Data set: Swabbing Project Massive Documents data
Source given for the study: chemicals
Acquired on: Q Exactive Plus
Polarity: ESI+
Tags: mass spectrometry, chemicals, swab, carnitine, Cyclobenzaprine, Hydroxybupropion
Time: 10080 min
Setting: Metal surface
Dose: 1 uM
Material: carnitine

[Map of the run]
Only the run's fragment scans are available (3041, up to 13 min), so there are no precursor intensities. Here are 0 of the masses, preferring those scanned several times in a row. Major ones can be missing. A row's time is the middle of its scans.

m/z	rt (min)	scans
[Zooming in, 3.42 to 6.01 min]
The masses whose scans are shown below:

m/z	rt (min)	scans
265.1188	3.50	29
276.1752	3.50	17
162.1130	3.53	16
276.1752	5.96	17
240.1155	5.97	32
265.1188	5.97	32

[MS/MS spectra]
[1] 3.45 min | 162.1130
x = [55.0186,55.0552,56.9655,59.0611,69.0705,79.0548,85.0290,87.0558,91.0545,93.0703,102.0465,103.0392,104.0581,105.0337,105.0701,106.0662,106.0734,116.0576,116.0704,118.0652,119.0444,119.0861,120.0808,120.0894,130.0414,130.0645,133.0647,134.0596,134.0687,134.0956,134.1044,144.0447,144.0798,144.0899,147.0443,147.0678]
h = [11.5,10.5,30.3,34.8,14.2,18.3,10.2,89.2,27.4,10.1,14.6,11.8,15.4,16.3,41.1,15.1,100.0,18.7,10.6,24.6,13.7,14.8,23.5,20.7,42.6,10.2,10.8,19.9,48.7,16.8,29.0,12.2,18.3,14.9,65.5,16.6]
The ion is C7H16NO3+. Much of the strong signal is not assigned to this ion.

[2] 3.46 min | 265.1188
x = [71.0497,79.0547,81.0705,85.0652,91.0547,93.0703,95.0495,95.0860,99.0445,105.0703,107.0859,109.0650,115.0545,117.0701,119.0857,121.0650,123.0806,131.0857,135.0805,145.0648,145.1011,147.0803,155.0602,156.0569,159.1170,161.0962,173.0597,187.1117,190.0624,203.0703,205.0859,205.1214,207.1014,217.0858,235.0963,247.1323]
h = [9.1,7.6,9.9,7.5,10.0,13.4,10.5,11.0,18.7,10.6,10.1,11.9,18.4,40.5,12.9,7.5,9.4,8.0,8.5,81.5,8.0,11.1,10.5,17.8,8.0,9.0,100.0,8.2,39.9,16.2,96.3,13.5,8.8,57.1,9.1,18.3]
Ion formula probably C13H17N2O4+.
Assigned peaks: 207.1014 = C12H15O3+; 205.0859 = C12H13O3+; 203.0703 = C12H11O3+; 190.0624 = C11H10O3+•; 173.0597 = C11H9O2+; 161.0962 = C11H13O+; 159.1170 = C12H15+; 156.0569 = C11H8O+•; 155.0602 = C10H7N2+; 147.0803 = C10H11O+; 145.1011 = C11H13+; 145.0648 = C10H9O+; 131.0857 = C10H11+; 123.0806 = C8H11O+; 121.0650 = C8H9O+; 119.0857 = C9H11+; 117.0701 = C9H9+; 115.0545 = C9H7+; 109.0650 = C7H9O+; 107.0859 = C8H11+; 105.0703 = C8H9+; 99.0445 = C5H7O2+; 95.0860 = C7H11+; 95.0495 = C6H7O+; 93.0703 = C7H9+; 91.0547 = C7H7+; 85.0652 = C5H9O+; 81.0705 = C6H9+; 79.0547 = C6H7+; 71.0497 = C4H7O+

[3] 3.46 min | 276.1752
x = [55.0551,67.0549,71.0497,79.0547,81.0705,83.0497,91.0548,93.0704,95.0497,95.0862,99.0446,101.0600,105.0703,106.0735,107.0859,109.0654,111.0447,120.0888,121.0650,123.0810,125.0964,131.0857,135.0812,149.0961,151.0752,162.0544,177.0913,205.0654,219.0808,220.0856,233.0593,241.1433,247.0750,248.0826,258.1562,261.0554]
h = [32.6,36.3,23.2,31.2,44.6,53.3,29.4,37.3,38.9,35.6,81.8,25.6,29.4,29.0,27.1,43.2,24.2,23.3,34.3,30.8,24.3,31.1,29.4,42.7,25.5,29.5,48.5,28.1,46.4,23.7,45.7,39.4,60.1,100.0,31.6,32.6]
Ion formula probably C20H22N+. The call may need more than this one scan.

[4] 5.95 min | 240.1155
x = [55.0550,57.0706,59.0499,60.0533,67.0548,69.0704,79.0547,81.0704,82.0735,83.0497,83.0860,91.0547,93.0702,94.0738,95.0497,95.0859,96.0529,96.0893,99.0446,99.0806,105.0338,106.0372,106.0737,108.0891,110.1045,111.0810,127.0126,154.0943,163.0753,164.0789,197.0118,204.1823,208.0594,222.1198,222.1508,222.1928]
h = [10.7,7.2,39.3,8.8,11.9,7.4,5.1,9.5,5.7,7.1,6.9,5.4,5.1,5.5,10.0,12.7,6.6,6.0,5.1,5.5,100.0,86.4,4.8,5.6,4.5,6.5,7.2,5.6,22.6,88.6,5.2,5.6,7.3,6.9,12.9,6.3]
By mass alone: 111.0810 C7H11O+, 95.0859 C7H11+, 93.0702 C7H9+, 91.0547 C7H7+, 83.0860 C6H11+, 83.0497 C5H7O+, 81.0704 C6H9+, 79.0547 C6H7+, 69.0704 C5H9+, 67.0548 C5H7+, 59.0499 C3H7O+, 57.0706 C4H9+, 55.0550 C4H7+.

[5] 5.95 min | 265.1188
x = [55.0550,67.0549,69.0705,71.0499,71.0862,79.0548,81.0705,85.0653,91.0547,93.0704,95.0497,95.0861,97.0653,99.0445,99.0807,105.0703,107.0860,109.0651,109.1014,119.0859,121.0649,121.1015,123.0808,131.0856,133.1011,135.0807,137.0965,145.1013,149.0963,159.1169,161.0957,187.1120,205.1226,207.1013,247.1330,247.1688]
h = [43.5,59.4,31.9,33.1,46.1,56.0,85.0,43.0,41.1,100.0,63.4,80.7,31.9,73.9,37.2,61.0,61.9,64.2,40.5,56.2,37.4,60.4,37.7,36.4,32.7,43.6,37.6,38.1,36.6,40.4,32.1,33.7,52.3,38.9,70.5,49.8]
Ion formula probably C13H17N2O4+. A better scan would help confirm this.
Assigned peaks: 207.1013 = C12H15O3+; 161.0957 = C11H13O+; 159.1169 = C12H15+; 149.0963 = C10H13O+; 145.1013 = C11H13+; 137.0965 = C9H13O+; 133.1011 = C10H13+; 131.0856 = C10H11+; 123.0808 = C8H11O+; 121.0649 = C8H9O+; 119.0859 = C9H11+; 109.1014 = C8H13+; 109.0651 = C7H9O+; 107.0860 = C8H11+; 105.0703 = C8H9+; 99.0807 = C6H11O+; 99.0445 = C5H7O2+; 97.0653 = C6H9O+; 95.0861 = C7H11+; 95.0497 = C6H7O+; 93.0704 = C7H9+; 91.0547 = C7H7+; 85.0653 = C5H9O+; 81.0705 = C6H9+; 79.0548 = C6H7+; 71.0862 = C5H11+; 71.0499 = C4H7O+; 69.0705 = C5H9+; 67.0549 = C5H7+; 55.0550 = C4H7+
Possible structures for C13H16N2O4 [M+H]+ (probability): Phenylacetylglutamine, NC(=O)CCC(NC(=O)Cc1ccccc1)C(=O)O (0.18); not listed (0.82)

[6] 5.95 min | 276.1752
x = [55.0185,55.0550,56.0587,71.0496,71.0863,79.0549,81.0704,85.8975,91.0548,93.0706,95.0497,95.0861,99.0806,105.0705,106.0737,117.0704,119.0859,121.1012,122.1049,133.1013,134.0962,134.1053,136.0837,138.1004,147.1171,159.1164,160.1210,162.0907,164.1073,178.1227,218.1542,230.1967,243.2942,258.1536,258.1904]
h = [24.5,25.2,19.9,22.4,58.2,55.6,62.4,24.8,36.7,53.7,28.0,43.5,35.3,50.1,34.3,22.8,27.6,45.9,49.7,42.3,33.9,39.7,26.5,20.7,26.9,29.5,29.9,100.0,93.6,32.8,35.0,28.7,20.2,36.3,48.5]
The ion is C20H22N+. A better scan would help confirm this.

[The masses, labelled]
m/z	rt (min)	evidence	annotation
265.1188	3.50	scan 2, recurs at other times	tentatively C13H17N2O4+ (perhaps background, or a peak's tail)
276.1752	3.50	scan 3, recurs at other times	tentatively C20H22N+ (perhaps background, or a peak's tail)
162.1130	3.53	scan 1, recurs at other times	probably C7H16NO3+ (the spectrum may be mixed) (perhaps background, or a peak's tail)
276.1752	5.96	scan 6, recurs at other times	probably C20H22N+ (perhaps background, or a peak's tail)
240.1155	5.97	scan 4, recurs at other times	unknown (perhaps background, or a peak's tail)
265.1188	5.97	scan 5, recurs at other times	tentatively C13H17N2O4+ (perhaps background, or a peak's tail)